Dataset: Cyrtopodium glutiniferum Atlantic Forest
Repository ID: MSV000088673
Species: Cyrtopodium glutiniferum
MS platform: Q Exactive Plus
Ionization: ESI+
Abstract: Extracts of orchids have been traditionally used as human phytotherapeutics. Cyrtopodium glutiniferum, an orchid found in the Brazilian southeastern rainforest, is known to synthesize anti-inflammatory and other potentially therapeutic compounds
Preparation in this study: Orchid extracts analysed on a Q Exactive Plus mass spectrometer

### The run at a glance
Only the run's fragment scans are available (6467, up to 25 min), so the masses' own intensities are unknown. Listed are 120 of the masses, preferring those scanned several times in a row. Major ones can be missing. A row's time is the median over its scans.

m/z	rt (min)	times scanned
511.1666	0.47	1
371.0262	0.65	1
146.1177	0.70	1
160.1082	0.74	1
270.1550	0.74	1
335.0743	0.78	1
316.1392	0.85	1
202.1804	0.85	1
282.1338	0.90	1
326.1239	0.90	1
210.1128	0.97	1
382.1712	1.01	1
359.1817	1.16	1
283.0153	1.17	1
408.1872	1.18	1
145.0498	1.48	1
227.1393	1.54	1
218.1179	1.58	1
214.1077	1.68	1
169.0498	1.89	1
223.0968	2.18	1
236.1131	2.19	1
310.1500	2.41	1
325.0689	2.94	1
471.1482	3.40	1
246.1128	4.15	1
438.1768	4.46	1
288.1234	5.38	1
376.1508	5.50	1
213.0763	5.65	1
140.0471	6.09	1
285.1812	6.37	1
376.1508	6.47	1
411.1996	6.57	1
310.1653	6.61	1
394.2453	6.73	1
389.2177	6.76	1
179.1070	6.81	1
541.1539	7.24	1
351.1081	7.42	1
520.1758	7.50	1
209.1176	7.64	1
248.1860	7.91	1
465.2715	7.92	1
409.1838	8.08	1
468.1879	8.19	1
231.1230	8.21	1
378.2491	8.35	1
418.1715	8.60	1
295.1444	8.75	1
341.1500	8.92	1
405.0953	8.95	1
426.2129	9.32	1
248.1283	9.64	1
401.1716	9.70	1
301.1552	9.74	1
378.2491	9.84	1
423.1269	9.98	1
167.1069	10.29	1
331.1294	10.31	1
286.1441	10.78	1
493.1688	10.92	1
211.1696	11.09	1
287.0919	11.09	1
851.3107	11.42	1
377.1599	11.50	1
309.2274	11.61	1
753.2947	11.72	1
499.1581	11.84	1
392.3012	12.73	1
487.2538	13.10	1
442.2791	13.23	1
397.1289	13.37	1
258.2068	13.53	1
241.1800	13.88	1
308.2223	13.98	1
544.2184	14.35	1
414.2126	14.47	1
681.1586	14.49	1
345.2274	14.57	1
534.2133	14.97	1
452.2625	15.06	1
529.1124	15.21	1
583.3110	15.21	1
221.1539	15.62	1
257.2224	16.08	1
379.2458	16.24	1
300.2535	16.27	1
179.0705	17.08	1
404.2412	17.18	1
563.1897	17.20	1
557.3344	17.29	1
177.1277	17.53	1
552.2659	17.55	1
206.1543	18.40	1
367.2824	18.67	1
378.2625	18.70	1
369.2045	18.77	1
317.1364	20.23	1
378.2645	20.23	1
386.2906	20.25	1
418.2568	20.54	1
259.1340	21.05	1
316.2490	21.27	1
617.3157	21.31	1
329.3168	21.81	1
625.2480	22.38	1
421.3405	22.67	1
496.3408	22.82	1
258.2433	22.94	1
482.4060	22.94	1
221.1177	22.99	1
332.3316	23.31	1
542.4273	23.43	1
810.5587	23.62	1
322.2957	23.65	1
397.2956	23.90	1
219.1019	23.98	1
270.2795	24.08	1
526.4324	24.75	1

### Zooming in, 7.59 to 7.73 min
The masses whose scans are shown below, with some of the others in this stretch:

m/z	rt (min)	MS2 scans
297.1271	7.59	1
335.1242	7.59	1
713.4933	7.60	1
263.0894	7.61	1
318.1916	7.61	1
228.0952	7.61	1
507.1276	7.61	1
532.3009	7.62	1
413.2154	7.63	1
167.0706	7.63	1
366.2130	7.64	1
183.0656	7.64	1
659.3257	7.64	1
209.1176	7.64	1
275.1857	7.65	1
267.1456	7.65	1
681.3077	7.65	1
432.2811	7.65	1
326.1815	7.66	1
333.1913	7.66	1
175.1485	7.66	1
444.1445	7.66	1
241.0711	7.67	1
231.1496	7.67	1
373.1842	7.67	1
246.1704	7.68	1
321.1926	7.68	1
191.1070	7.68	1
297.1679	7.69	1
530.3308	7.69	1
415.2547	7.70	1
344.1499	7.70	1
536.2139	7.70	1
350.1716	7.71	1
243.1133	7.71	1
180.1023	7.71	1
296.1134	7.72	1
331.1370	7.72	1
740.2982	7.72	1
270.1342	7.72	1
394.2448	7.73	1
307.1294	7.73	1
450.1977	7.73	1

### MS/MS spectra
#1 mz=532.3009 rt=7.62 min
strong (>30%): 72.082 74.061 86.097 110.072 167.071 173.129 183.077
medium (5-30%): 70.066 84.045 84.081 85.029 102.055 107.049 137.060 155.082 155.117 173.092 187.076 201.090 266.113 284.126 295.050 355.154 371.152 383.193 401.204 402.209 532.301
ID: Ion C23H42N5O9+, likely [M+H]+ of C23H41N5O9; structure open. Estimated probability 0.96. Likely class: Carboxylic acids and derivatives.
Annotated peaks: 70.066 C4H8N+; 72.082 C4H10N+; 74.061 C3H8NO+; 84.045 C4H6NO+; 84.081 C5H10N+; 85.029 C4H5O2+; 86.097 C5H12N+; 102.055 C4H8NO2+; 107.049 C7H7O+; 110.072 C5H8N3+; 137.060 C8H9O2+; 155.082 C7H11N2O2+; 167.071 C9H11O3+; 173.092 C7H13N2O3+; 173.129 C8H17N2O2+; 183.077 C8H11N2O3+; 187.076 C12H11O2+; 201.090 C11H11N3O+•; 284.126 C12H18N3O5+; 401.204 C17H29N4O7+; 532.301 C23H42N5O9+ (precursor)

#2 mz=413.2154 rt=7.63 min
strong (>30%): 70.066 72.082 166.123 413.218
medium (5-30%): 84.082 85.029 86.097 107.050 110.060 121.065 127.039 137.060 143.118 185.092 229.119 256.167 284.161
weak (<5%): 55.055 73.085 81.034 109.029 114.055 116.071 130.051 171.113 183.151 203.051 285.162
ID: Low-mass fragments fit 166.123 C10H16NO+, 143.118 C7H15N2O+, 137.060 C8H9O2+, 127.039 C6H7O3+, 121.065 C8H9O+, 110.060 C6H8NO+, 107.050 C7H7O+, 86.097 C5H12N+, 85.029 C4H5O2+, 84.082 C5H10N+, 70.066 C4H8N+. Possible markers: 70.066 (proline immonium).

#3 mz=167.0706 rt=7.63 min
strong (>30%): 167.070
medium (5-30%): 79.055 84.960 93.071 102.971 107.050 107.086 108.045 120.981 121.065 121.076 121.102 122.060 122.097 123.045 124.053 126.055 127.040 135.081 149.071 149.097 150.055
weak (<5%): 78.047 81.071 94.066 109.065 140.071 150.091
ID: Ion C9H11O3+, likely [M+H]+ of C9H10O3; structure open.

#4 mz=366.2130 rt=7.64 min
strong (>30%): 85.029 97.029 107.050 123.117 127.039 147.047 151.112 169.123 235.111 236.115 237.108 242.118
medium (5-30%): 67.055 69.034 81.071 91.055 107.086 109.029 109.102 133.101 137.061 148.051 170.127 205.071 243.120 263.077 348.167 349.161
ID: The ion is C16H32NO8+. A better scan would help confirm this. Estimated probability 0.95.
Annotated peaks: 67.055 C5H7+; 69.034 C4H5O+; 81.071 C6H9+; 85.029 C4H5O2+; 91.055 C7H7+; 97.029 C5H5O2+; 107.050 C7H7O+; 107.086 C8H11+; 109.029 C6H5O2+; 109.102 C8H13+; 123.117 C9H15+; 127.039 C6H7O3+; 133.101 C10H13+; 137.061 C8H9O2+; 151.112 C10H15O+; 169.123 C10H17O2+; 205.071 C8H13O6+; 236.115 C9H18NO6+

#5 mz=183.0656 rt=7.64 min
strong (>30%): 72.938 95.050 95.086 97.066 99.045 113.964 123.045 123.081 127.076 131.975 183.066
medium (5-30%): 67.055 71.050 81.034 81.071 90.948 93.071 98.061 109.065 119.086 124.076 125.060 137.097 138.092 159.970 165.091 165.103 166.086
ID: Ion C9H11O4+, likely [M+H]+ of C9H10O4; structure open. Estimated probability 0.78.
Annotated peaks: 67.055 C5H7+; 71.050 C4H7O+; 81.034 C5H5O+; 81.071 C6H9+; 93.071 C7H9+; 95.050 C6H7O+; 95.086 C7H11+; 97.066 C6H9O+; 99.045 C5H7O2+; 109.065 C7H9O+; 123.045 C7H7O2+; 125.060 C7H9O2+; 127.076 C7H11O2+; 183.066 C9H11O4+ (precursor)

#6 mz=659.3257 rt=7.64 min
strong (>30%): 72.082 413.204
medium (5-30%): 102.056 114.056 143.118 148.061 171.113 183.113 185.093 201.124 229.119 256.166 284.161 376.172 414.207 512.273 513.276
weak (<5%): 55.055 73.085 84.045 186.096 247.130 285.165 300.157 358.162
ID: Ion C28H47N6O12+, likely [M+H]+ of C28H46N6O12; structure open. Estimated probability 0.99.
Possible structures for C28H46N6O12 [M+H]+ (probability): CC(=O)NC(C)C(=O)NC(C)C(=O)NC(C(=O)NC(CCC(=O)O)C(=O)NC(C(=O)NC(CCC(=O)O)C(=O)O)C(C)C)C(C)C (in silico) (0.12); none of these (0.88)
Annotated peaks: 72.082 C4H10N+; 102.056 C4H8NO2+; 114.056 C5H8NO2+; 143.118 C7H15N2O+; 148.061 C5H10NO4+; 171.113 C8H15N2O2+; 183.113 C9H15N2O2+; 185.093 C8H13N2O3+; 201.124 C9H17N2O3+; 229.119 C10H17N2O4+; 247.130 C10H19N2O5+; 256.166 C12H22N3O3+; 284.161 C13H22N3O4+

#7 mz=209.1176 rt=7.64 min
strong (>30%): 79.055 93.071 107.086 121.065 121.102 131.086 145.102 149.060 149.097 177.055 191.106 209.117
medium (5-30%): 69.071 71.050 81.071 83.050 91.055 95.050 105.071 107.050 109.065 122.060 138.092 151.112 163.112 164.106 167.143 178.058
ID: The ion is C12H17O3+. Estimated probability 1.00.
Annotated peaks: 69.071 C5H9+; 71.050 C4H7O+; 79.055 C6H7+; 81.071 C6H9+; 83.050 C5H7O+; 91.055 C7H7+; 93.071 C7H9+; 95.050 C6H7O+; 105.071 C8H9+; 107.050 C7H7O+; 107.086 C8H11+; 109.065 C7H9O+; 121.065 C8H9O+; 121.102 C9H13+; 131.086 C10H11+; 145.102 C11H13+; 149.060 C9H9O2+; 149.097 C10H13O+; 151.112 C10H15O+; 163.112 C11H15O+; 209.117 C12H17O3+ (precursor)

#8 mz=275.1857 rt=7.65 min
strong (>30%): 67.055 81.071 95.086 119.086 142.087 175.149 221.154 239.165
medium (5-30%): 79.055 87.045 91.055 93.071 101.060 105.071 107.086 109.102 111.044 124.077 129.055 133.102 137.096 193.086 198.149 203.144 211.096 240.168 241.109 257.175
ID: Ion C14H27O5+, likely [M+H]+ of C14H26O5; structure open. Estimated probability 0.98. Likely class: Fatty Acyls.
Annotated peaks: 67.055 C5H7+; 79.055 C6H7+; 81.071 C6H9+; 87.045 C4H7O2+; 91.055 C7H7+; 93.071 C7H9+; 95.086 C7H11+; 101.060 C5H9O2+; 105.071 C8H9+; 107.086 C8H11+; 109.102 C8H13+; 111.044 C6H7O2+; 119.086 C9H11+; 129.055 C6H9O3+; 133.102 C10H13+; 137.096 C9H13O+; 175.149 C13H19+; 203.144 C14H19O+; 221.154 C14H21O2+; 239.165 C14H23O3+; 257.175 C14H25O4+

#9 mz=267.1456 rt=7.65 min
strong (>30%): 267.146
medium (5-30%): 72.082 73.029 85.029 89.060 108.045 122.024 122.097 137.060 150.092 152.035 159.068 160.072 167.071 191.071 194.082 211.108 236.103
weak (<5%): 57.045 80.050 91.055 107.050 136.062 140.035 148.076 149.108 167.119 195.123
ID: Precursor loses CH5N to 236.103. Low-mass fragments fit 167.119 C9H15N2O+, 152.035 C7H6NO3+, 150.092 C9H12NO+, 148.076 C9H10NO+, 140.035 C6H6NO3+, 122.097 C8H12N+, 108.045 C6H6NO+, 107.050 C7H7O+, 91.055 C7H7+, 89.060 C4H9O2+, 80.050 C5H6N+. Possible markers: 89.060 (polyethylene glycol unit).

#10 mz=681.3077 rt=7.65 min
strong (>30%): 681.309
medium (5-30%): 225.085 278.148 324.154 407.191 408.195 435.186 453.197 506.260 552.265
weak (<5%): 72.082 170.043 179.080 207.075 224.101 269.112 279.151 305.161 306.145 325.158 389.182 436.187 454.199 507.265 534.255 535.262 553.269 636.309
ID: Comes out with scan 6, and together they fit one molecule, C28H46N6O12, as [M+H]+ there and [M+Na]+ here. That would make the ion C28H46N6NaO12+.
Annotated peaks: 72.082 C4H10N+; 170.043 C5H9NNaO4+; 179.080 C7H12N2NaO2+; 269.112 C10H18N2NaO5+; 306.145 C13H21N3NaO4+; 324.154 C13H23N3NaO5+; 681.309 C28H46N6NaO12+ (precursor)

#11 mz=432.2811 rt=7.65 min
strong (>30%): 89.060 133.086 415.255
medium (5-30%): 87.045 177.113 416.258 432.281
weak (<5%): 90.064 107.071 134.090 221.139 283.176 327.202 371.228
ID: [M+NH4]+ of C18H38O10, probably Nonaethylene glycol, OCCOCCOCCOCCOCCOCCOCCOCCOCCO. Estimated probability 0.87. Likely class: Organooxygen compounds.
Possible structures for C18H38O10 [M+NH4]+ (probability): Nonaethylene glycol, OCCOCCOCCOCCOCCOCCOCCOCCOCCO (0.87); none of these (0.13)
Annotated peaks: 87.045 C4H7O2+; 89.060 C4H9O2+; 107.071 C4H11O3+; 133.086 C6H13O3+; 177.113 C8H17O4+; 415.255 C18H39O10+; 432.281 C18H42NO10+ (precursor)

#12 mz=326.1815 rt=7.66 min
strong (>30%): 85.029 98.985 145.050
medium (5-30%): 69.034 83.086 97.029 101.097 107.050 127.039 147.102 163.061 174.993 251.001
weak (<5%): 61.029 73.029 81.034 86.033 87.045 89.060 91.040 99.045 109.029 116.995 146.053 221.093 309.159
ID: Ion C13H28NO8+, likely [M+NH4]+ of C13H24O8; structure open. Estimated probability 0.97.
Annotated peaks: 61.029 C2H5O2+; 69.034 C4H5O+; 83.086 C6H11+; 85.029 C4H5O2+; 91.040 C3H7O3+; 97.029 C5H5O2+; 101.097 C6H13O+; 107.050 C7H7O+; 109.029 C6H5O2+; 127.039 C6H7O3+; 145.050 C6H9O4+; 147.102 C7H15O3+; 163.061 C6H11O5+

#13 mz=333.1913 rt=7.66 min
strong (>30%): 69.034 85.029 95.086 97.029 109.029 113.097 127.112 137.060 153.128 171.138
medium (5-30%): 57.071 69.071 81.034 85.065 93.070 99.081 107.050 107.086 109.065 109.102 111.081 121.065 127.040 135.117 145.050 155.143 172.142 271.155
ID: The ion is C16H29O7+. Estimated probability 1.00.
Annotated peaks: 57.071 C4H9+; 69.034 C4H5O+; 69.071 C5H9+; 81.034 C5H5O+; 85.029 C4H5O2+; 85.065 C5H9O+; 93.070 C7H9+; 95.086 C7H11+; 97.029 C5H5O2+; 99.081 C6H11O+; 107.050 C7H7O+; 107.086 C8H11+; 109.029 C6H5O2+; 109.065 C7H9O+; 109.102 C8H13+; 111.081 C7H11O+; 113.097 C7H13O+; 121.065 C8H9O+; 127.040 C6H7O3+; 127.112 C8H15O+; 135.117 C10H15+; 137.060 C8H9O2+; 145.050 C6H9O4+; 153.128 C10H17O+; 155.143 C10H19O+; 171.138 C10H19O2+; 271.155 C14H23O5+

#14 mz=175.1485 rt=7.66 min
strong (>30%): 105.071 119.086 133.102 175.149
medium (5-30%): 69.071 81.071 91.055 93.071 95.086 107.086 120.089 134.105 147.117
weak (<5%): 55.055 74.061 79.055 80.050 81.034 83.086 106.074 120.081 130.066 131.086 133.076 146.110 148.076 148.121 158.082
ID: The ion is C13H19+. Estimated probability 1.00.
Possible structures for C13H20O [M+H-H2O]+ (probability): 2,5,5-trimethyl-1,3,6,7-tetrahydronaphthalen-2-ol, CC1(O)CC=C2C(=CCCC2(C)C)C1 (0.12); CC1=CC2=CC(O)CC(C)(C)C2CC1 (in silico) (0.03); none of these (0.85)
Annotated peaks: 69.071 C5H9+; 81.071 C6H9+; 83.086 C6H11+; 91.055 C7H7+; 93.071 C7H9+; 95.086 C7H11+; 105.071 C8H9+; 107.086 C8H11+; 119.086 C9H11+; 131.086 C10H11+; 133.102 C10H13+; 147.117 C11H15+; 175.149 C13H19+ (precursor)

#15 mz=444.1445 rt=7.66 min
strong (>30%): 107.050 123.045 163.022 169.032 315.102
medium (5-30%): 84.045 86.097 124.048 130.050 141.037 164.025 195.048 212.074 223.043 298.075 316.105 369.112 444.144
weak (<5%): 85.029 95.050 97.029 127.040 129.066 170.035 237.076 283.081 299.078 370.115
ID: Precursor loses C5H7NO3 to 315.102. Candidate ion formulas, none certain: C18H26N3O8S+, score 0.79. The first would be C18H25N3O8S as [M+H]+. Assuming C18H26N3O8S+: assigned product ions: 369.112 C16H21N2O6S+, 315.102 C13H19N2O5S+, 298.075 C13H16NO5S+, 212.074 C10H14NO2S+, 195.048 C10H11O2S+, 169.032 C8H9O2S+, 163.022 C9H7OS+, 141.037 C7H9OS+, 130.050 C5H8NO3+, 123.045 C7H7O2+, 107.050 C7H7O+, 95.050 C6H7O+, 86.097 C5H12N+, 85.029 C4H5O2+, 84.045 C4H6NO+.

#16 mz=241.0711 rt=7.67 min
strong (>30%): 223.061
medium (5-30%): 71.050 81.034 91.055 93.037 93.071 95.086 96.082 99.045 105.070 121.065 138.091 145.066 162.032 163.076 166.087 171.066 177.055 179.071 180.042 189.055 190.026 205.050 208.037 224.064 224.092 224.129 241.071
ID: Ion C11H13O6+, likely [M+H]+ of C11H12O6; structure open. Estimated probability 0.97.
Annotated peaks: 71.050 C4H7O+; 81.034 C5H5O+; 91.055 C7H7+; 93.071 C7H9+; 95.086 C7H11+; 99.045 C5H7O2+; 105.070 C8H9+; 121.065 C8H9O+; 145.066 C10H9O+; 163.076 C10H11O2+; 171.066 C8H11O4+; 177.055 C10H9O3+; 179.071 C10H11O3+; 180.042 C9H8O4+•; 205.050 C11H9O4+; 208.037 C10H8O5+•; 223.061 C11H11O5+; 241.071 C11H13O6+ (precursor)

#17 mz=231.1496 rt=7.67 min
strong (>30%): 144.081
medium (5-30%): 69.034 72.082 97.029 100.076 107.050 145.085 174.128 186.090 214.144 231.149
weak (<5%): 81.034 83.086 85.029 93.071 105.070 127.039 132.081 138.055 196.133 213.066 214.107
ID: Low-mass fragments fit 144.081 C10H10N+, 107.050 C7H7O+, 100.076 C5H10NO+. Candidate ion formulas, none certain: C14H19N2O+, score 0.44.

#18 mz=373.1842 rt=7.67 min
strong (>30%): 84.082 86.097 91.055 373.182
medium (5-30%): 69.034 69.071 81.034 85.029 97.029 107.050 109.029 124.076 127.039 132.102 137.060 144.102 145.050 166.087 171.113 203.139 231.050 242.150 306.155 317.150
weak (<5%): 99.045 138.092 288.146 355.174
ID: Low-mass fragments fit 171.113 C8H15N2O2+, 166.087 C9H12NO2+, 145.050 C6H9O4+, 144.102 C7H14NO2+, 137.060 C8H9O2+, 132.102 C6H14NO2+, 127.039 C6H7O3+, 124.076 C7H10NO+, 109.029 C6H5O2+, 107.050 C7H7O+, 97.029 C5H5O2+, 91.055 C7H7+, 86.097 C5H12N+, 85.029 C4H5O2+, 84.082 C5H10N+, 81.034 C5H5O+. Possible markers: 91.055 (benzyl or tropylium), 86.097 (leucine or isoleucine immonium), 84.082 (lysine or pipecolate immonium). Candidate ion formulas, none certain: C14H25N6O6+, score 0.28.

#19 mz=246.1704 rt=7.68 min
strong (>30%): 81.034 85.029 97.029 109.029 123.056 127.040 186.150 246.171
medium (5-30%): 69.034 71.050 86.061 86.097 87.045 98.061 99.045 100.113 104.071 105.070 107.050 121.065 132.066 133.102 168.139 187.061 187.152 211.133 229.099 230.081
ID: Ion formula probably C12H24NO4+. Another ion of the same compound would help confirm this. Estimated probability 0.88.
Annotated peaks: 69.034 C4H5O+; 71.050 C4H7O+; 81.034 C5H5O+; 85.029 C4H5O2+; 87.045 C4H7O2+; 97.029 C5H5O2+; 99.045 C5H7O2+; 105.070 C8H9+; 107.050 C7H7O+; 109.029 C6H5O2+; 121.065 C8H9O+; 127.040 C6H7O3+; 133.102 C10H13+; 168.139 C10H18NO+; 186.150 C10H20NO2+; 246.171 C12H24NO4+ (precursor)

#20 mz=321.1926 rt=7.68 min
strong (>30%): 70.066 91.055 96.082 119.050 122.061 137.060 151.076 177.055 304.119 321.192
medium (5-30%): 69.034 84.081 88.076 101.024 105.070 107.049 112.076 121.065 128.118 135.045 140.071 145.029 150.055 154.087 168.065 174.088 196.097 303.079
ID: Low-mass fragments fit 174.088 C6H12N3O3+, 154.087 C8H12NO2+, 140.071 C7H10NO2+, 128.118 C6H14N3+, 122.061 C7H8NO+, 121.065 C8H9O+, 112.076 C6H10NO+, 107.049 C7H7O+, 105.070 C8H9+, 101.024 C4H5O3+, 96.082 C6H10N+, 91.055 C7H7+, 88.076 C4H10NO+, 84.081 C5H10N+, 69.034 C4H5O+. Possible markers: 91.055 (benzyl or tropylium), 84.081 (lysine or pipecolate immonium).

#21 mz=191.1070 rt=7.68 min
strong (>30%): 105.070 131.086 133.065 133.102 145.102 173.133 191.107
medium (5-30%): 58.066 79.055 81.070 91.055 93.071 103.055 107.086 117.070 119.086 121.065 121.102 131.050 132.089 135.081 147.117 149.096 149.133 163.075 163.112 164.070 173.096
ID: The ion is C12H15O2+. Estimated probability 1.00.
Annotated peaks: 79.055 C6H7+; 81.070 C6H9+; 91.055 C7H7+; 93.071 C7H9+; 103.055 C8H7+; 105.070 C8H9+; 107.086 C8H11+; 117.070 C9H9+; 119.086 C9H11+; 121.065 C8H9O+; 121.102 C9H13+; 131.050 C9H7O+; 131.086 C10H11+; 133.065 C9H9O+; 133.102 C10H13+; 135.081 C9H11O+; 145.102 C11H13+; 147.117 C11H15+; 149.096 C10H13O+; 163.075 C10H11O2+; 163.112 C11H15O+; 173.096 C12H13O+; 191.107 C12H15O2+ (precursor)

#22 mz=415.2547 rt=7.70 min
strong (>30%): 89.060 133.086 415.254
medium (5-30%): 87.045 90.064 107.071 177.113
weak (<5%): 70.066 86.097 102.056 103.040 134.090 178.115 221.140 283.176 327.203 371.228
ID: Elutes with scan 11, and together they fit one molecule, C18H38O10, as [M+NH4]+ there and [M+H]+ here. [M+H]+, C18H38O10, OCCOCCOCCOCCOCCOCCOCCOCCOCCO, Nonaethylene glycol [level 2].
Annotated peaks: 87.045 C4H7O2+; 89.060 C4H9O2+; 107.071 C4H11O3+; 133.086 C6H13O3+; 177.113 C8H17O4+; 221.140 C10H21O5+; 283.176 C12H27O7+; 327.203 C14H31O8+; 371.228 C16H35O9+; 415.254 C18H39O10+ (precursor)

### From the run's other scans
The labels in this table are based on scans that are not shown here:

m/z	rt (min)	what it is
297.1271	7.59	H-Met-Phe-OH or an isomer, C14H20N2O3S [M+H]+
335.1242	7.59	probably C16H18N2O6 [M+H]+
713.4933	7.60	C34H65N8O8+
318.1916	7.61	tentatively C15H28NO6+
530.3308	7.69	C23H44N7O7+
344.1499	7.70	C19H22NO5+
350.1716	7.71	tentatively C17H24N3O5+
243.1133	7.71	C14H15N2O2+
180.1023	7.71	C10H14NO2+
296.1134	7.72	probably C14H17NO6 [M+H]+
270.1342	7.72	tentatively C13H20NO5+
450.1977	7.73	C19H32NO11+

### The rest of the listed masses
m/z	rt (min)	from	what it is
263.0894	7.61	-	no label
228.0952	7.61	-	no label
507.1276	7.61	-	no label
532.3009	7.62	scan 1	probably C23H41N5O9 [M+H]+
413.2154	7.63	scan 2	no label
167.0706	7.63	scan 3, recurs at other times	probably C9H10O3 [M+H]+ (perhaps background, or a peak's tail)
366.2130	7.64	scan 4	probably C16H32NO8+
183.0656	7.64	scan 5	probably C9H10O4 [M+H]+
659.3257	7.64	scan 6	probably C28H46N6O12 [M+H]+
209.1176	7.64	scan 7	C12H17O3+
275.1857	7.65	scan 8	probably C14H26O5 [M+H]+
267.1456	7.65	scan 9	no label
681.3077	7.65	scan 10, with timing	probably [M+Na]+ of the molecule that gives 659.3257 (C28H46N6O12)
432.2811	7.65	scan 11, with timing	probably [M+NH4]+ of the molecule that gives 415.2547 (putatively Nonaethylene glycol), usually a lab contaminant
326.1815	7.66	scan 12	probably C13H24O8 [M+NH4]+
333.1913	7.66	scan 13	C16H29O7+
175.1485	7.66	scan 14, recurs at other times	C13H19+ (perhaps background, or a peak's tail)
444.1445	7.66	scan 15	no label
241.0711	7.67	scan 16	probably C11H12O6 [M+H]+
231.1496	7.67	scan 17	no label
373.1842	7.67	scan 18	no label
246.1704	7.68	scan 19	tentatively C12H24NO4+
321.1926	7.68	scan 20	no label
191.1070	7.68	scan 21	C12H15O2+
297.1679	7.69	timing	probably [M+Na]+ of the molecule that gives 275.1857 (C14H26O5)
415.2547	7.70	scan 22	putatively Nonaethylene glycol, C18H38O10 [M+H]+, usually a lab contaminant
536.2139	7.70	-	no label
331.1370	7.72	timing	probably [M+Na]+ of the molecule that gives 326.1815 (C13H24O8)
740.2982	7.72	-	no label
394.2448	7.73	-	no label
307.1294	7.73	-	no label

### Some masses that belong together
- At 7.64 min, 2 masses probably come from one molecule, C28H46N6O12: 659.3257 [M+H]+ and 681.3077 [M+Na]+.
- At 7.65 min, 2 masses probably come from one molecule, C14H26O5: 275.1857 [M+H]+ and 297.1679 [M+Na]+.
- At 7.66 min, 2 masses probably come from one molecule, C13H24O8: 326.1815 [M+NH4]+ and 331.1370 [M+Na]+.
- At 7.70 min, 2 masses probably come from one molecule, putatively Nonaethylene glycol (C18H38O10), usually a lab contaminant: 415.2547 [M+H]+ and 432.2811 [M+NH4]+.